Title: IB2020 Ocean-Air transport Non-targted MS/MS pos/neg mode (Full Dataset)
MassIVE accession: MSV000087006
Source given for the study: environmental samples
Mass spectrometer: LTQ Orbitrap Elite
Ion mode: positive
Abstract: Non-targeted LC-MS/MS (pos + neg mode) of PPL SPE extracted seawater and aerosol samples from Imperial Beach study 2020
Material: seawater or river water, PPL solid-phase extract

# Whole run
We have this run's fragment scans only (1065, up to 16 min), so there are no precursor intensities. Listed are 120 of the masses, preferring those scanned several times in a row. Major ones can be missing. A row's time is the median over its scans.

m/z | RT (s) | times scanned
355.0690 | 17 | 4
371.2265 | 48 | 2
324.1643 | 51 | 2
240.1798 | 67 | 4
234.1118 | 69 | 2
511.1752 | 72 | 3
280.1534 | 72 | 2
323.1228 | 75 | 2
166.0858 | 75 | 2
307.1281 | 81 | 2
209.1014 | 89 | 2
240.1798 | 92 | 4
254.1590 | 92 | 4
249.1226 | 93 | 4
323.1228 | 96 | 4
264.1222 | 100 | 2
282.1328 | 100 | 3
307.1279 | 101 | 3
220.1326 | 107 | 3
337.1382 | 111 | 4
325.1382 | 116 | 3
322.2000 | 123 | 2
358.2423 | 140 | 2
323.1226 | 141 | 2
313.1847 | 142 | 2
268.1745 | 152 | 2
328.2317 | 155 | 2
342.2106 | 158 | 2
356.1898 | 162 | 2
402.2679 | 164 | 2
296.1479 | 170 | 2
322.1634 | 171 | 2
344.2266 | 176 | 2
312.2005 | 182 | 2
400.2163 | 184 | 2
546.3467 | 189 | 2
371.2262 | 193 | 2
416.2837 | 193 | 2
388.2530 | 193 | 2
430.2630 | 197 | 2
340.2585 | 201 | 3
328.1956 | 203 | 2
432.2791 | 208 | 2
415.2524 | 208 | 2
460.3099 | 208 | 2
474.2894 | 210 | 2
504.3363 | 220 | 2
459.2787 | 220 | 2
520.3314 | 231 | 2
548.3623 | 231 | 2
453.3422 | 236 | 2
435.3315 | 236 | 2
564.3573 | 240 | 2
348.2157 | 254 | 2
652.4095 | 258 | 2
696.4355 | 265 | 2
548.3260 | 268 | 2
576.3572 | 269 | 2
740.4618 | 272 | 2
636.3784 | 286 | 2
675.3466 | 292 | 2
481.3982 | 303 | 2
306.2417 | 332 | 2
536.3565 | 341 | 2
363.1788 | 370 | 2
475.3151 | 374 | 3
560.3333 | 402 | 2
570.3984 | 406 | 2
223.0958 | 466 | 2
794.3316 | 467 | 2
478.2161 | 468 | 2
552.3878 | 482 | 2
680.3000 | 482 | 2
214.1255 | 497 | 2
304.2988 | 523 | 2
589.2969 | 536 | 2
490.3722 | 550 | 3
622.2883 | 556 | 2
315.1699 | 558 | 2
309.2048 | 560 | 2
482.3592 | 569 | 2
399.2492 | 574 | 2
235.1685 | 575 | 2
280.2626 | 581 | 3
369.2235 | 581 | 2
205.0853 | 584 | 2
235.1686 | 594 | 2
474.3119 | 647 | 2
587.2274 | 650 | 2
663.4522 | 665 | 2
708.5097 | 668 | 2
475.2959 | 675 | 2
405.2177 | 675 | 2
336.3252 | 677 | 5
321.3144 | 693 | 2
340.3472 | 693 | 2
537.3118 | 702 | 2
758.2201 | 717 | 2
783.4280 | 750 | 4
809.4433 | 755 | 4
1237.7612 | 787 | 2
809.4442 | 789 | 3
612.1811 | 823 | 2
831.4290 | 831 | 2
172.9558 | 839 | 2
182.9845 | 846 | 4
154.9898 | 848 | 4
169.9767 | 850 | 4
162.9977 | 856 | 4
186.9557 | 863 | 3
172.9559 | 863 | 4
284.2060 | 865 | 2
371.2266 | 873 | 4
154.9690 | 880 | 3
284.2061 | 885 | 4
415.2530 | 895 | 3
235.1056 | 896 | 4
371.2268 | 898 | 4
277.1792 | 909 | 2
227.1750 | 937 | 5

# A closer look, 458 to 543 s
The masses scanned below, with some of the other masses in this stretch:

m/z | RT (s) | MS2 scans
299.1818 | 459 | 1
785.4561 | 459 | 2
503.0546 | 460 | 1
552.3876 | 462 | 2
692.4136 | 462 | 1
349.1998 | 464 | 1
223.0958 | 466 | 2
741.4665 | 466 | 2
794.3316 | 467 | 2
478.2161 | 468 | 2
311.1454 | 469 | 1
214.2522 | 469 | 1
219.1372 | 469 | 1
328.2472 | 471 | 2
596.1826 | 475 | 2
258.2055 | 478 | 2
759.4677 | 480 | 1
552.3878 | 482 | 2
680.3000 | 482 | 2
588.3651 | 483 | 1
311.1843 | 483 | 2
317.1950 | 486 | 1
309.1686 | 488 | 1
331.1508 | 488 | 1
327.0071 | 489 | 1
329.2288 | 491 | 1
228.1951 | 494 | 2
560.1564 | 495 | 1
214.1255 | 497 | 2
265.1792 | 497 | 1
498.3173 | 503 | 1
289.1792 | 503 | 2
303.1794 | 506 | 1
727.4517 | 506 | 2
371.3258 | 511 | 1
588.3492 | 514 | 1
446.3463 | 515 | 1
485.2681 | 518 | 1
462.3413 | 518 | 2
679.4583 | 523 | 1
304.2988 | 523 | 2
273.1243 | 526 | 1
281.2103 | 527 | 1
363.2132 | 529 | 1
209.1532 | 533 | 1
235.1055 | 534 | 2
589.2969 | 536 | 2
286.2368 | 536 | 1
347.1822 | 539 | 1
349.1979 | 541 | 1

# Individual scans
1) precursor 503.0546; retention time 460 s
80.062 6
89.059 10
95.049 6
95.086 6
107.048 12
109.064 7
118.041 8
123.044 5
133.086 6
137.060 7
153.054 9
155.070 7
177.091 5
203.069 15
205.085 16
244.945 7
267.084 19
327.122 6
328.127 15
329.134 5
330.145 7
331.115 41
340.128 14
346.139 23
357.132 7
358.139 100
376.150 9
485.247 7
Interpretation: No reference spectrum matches. Formula: undetermined. By mass alone: 133.086 C6H13O3+, 123.044 C7H7O2+, 109.064 C7H9O+, 107.048 C7H7O+, 95.049 C6H7O+, 89.059 C4H9O2+.

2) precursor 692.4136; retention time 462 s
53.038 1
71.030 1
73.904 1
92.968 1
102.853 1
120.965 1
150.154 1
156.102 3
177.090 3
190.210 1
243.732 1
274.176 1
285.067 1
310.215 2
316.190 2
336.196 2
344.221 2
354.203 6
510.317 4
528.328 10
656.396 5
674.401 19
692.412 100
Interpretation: Ion formula probably C41H58NO8+.
Annotated peaks: 53.038 C4H5+; 156.102 C8H14NO2+; 177.090 C11H13O2+; 310.215 C21H28NO+; 354.203 C22H28NO3+; 510.317 C31H44NO5+; 528.328 C31H46NO6+; 674.401 C41H56NO7+ loss of H2O; 692.412 precursor

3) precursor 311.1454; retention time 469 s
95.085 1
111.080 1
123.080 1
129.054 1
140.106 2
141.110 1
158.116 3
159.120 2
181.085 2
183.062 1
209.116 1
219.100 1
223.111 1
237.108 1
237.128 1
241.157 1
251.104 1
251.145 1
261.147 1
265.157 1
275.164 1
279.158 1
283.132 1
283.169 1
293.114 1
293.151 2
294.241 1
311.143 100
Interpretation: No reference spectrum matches. Formula: undetermined. By mass alone: 158.116 C8H16NO2+, 140.106 C8H14NO+, 129.054 C6H9O3+, 123.080 C8H11O+, 111.080 C7H11O+, 95.085 C7H11+.

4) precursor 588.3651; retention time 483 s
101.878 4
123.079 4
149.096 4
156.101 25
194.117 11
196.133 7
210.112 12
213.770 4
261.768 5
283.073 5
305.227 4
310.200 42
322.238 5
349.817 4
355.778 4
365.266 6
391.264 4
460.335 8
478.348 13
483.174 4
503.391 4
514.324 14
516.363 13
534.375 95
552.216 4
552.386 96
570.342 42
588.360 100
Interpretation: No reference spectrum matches. Formula: undetermined. Neutral losses: HCl to 552.386. By mass alone: 156.101 C8H14NO2+.

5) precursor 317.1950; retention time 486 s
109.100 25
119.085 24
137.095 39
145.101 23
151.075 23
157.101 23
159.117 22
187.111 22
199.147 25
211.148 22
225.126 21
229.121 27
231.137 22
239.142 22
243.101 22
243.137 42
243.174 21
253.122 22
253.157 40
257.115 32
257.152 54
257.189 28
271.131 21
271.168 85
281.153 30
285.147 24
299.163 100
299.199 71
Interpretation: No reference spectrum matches. Formula: undetermined. By mass alone: 137.095 C9H13O+, 109.100 C8H13+.

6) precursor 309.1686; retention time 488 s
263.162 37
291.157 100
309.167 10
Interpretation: C17H25O5+; most likely C17H24O5 as [M+H]+. No structure assigned.
Annotated peaks: 263.162 C16H23O3+ loss of CH2O2; 291.157 C17H23O4+ loss of H2O; 309.167 precursor

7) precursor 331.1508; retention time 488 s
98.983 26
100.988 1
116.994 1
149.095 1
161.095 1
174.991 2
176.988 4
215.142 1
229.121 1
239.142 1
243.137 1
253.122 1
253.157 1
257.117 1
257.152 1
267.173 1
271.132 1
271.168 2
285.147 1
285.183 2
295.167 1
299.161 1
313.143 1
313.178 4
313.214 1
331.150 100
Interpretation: Elutes with scan 6, and together they fit one molecule, C17H24O5, as [M+H]+ there and [M+Na]+ here. The ion is then C17H24NaO5+.

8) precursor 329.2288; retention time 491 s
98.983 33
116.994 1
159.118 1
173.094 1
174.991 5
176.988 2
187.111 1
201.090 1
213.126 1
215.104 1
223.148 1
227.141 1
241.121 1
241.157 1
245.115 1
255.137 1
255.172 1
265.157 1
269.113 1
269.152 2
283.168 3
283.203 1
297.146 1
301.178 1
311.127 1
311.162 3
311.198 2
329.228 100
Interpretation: Composition C16H34NaO5+; not identified further. This ion alone may not settle the call.

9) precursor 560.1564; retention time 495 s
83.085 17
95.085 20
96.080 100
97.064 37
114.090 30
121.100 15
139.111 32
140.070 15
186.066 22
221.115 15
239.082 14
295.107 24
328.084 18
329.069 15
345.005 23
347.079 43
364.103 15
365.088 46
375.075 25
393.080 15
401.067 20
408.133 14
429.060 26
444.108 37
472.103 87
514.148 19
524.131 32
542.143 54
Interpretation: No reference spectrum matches. Candidate ion formulas, none certain: C27H30NO10S+ 0.87. If C27H30NO10S+: fragments: 542.143 C27H28NO9S+, 514.148 C26H28NO8S+, 472.103 C23H22NO8S+, 444.108 C22H22NO7S+, 429.060 C21H17O8S+, 401.067 C20H17O7S+, 393.080 C18H17O10+, 365.088 C14H21O9S+, 364.103 C14H22NO8S+, 345.005 C16H9O7S+, 328.084 C14H18NO6S+, 221.115 C13H17O3+, 140.070 C7H10NO2+, 139.111 C9H15O+, 121.100 C9H13+, 114.090 C6H12NO+, 97.064 C6H9O+, 96.080 C6H10N+, 95.085 C7H11+, 83.085 C6H11+. Neutral losses: H2O to 542.143.

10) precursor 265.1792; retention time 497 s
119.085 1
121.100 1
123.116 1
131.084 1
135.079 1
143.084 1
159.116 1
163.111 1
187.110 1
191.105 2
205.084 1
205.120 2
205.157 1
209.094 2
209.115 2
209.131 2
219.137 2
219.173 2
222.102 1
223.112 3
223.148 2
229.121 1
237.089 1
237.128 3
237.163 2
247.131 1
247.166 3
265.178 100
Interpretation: Composition C16H25O3+; not identified further.

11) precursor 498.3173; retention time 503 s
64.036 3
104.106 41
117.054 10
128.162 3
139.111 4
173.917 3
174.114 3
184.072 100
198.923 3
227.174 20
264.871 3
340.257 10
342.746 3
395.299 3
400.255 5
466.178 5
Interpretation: Tentatively the lipid LPC 15:0;O (C23H48NO8P, [M+H]+).
Annotated peaks: 104.106 C5H14NO+; 117.054 C5H9O3+; 184.072 C5H15NO4P+

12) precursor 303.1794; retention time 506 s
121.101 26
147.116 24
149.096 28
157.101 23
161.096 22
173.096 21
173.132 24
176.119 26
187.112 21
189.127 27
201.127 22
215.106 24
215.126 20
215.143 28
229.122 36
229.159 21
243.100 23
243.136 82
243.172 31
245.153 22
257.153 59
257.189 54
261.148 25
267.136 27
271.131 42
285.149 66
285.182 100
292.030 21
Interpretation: Composition C15H27O6+; not identified further. A better scan would help confirm this.

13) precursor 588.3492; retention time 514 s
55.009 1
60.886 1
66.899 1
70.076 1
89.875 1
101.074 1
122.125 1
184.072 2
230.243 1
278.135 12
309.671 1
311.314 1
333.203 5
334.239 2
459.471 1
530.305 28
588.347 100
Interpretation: Ion formula probably C31H51NNaO8+.
Annotated peaks: 278.135 C13H21NNaO4+; 333.203 C20H29O4+; 530.305 C28H45NNaO7+ loss of C3H6O; 588.347 precursor

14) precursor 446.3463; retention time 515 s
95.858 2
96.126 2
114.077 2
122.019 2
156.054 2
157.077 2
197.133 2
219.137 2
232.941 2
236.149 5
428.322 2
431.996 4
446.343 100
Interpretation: Ion formula probably C24H48NO6+. A better scan would help confirm this.

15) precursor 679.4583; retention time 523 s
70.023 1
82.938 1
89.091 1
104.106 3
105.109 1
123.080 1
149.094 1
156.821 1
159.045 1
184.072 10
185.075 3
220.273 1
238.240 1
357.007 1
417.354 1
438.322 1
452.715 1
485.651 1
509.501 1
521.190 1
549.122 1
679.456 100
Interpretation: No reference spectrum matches. Formula: undetermined. By mass alone: 123.080 C8H11O+, 104.106 C5H14NO+.

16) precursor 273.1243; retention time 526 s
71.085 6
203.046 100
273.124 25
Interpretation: Ion formula probably C15H22KO2+. This ion alone may not settle the call.
Annotated peaks: 71.085 C5H11+; 203.046 C10H12KO2+ loss of C5H10; 273.124 precursor

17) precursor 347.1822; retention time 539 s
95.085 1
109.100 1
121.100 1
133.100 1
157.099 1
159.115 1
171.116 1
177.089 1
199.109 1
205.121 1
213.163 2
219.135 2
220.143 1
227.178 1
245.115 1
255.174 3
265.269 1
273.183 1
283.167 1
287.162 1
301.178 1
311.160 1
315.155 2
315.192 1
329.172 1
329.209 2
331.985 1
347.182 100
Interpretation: Ion formula probably C18H28NaO5+.
Annotated peaks: 95.085 C7H11+; 109.100 C8H13+; 121.100 C9H13+; 133.100 C10H13+; 157.099 C12H13+; 159.115 C12H15+; 171.116 C13H15+; 205.121 C13H17O2+; 213.163 C16H21+; 219.135 C12H20NaO2+; 227.178 C17H23+; 245.115 C15H17O3+; 273.183 C18H25O2+; 287.162 C18H23O3+; 315.155 C17H24NaO4+ loss of CH4O; 347.182 precursor

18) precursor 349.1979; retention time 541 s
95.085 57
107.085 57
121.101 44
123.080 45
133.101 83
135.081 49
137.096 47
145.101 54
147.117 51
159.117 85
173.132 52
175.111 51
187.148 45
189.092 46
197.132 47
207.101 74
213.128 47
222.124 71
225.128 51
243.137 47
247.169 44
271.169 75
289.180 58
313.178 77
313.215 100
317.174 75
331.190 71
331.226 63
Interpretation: Ion formula probably C18H30NaO5+. This ion alone may not settle the call.

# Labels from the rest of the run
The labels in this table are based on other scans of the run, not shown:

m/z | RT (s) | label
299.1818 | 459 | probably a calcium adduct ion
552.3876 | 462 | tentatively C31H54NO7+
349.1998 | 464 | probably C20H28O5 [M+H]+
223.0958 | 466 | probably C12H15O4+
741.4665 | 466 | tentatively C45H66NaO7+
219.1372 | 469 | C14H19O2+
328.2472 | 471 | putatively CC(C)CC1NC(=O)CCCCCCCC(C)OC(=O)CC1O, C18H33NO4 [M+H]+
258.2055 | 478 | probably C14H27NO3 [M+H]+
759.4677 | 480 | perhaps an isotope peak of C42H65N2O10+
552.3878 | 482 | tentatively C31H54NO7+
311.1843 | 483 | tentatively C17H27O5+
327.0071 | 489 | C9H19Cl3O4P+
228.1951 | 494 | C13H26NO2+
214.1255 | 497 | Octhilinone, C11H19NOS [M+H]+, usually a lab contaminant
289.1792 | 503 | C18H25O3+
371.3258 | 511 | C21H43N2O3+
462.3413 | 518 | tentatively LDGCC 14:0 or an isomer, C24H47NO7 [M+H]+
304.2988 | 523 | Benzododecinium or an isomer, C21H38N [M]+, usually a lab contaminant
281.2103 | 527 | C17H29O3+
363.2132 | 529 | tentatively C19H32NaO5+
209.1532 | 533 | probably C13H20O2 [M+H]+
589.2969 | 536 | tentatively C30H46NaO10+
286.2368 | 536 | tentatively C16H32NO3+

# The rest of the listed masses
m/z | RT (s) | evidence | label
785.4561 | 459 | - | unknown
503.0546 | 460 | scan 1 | unknown
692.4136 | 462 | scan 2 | tentatively C41H58NO8+
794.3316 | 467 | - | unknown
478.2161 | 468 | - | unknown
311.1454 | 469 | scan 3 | unknown
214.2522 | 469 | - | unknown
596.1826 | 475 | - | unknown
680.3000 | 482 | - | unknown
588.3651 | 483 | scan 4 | unknown
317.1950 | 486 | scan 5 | unknown
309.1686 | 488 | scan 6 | probably C17H24O5 [M+H]+
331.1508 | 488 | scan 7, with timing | probably [M+Na]+ of the molecule that gives 309.1686 (C17H24O5)
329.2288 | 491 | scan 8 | probably C16H34NaO5+
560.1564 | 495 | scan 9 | unknown
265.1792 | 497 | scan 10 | probably C16H25O3+
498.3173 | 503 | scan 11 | tentatively LPC 15:0;O, C23H48NO8P [M+H]+
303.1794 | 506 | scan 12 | probably C15H27O6+
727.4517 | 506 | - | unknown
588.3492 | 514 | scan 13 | tentatively C31H51NNaO8+
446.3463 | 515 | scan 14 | tentatively C24H48NO6+
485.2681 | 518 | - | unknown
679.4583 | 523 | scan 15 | unknown
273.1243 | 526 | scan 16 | tentatively C15H22KO2+
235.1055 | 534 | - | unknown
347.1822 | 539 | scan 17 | tentatively C18H28NaO5+
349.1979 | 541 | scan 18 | tentatively C18H30NaO5+

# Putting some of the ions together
- At 488 s, 2 masses probably come from one molecule, C17H24O5: 309.1686 [M+H]+ and 331.1508 [M+Na]+.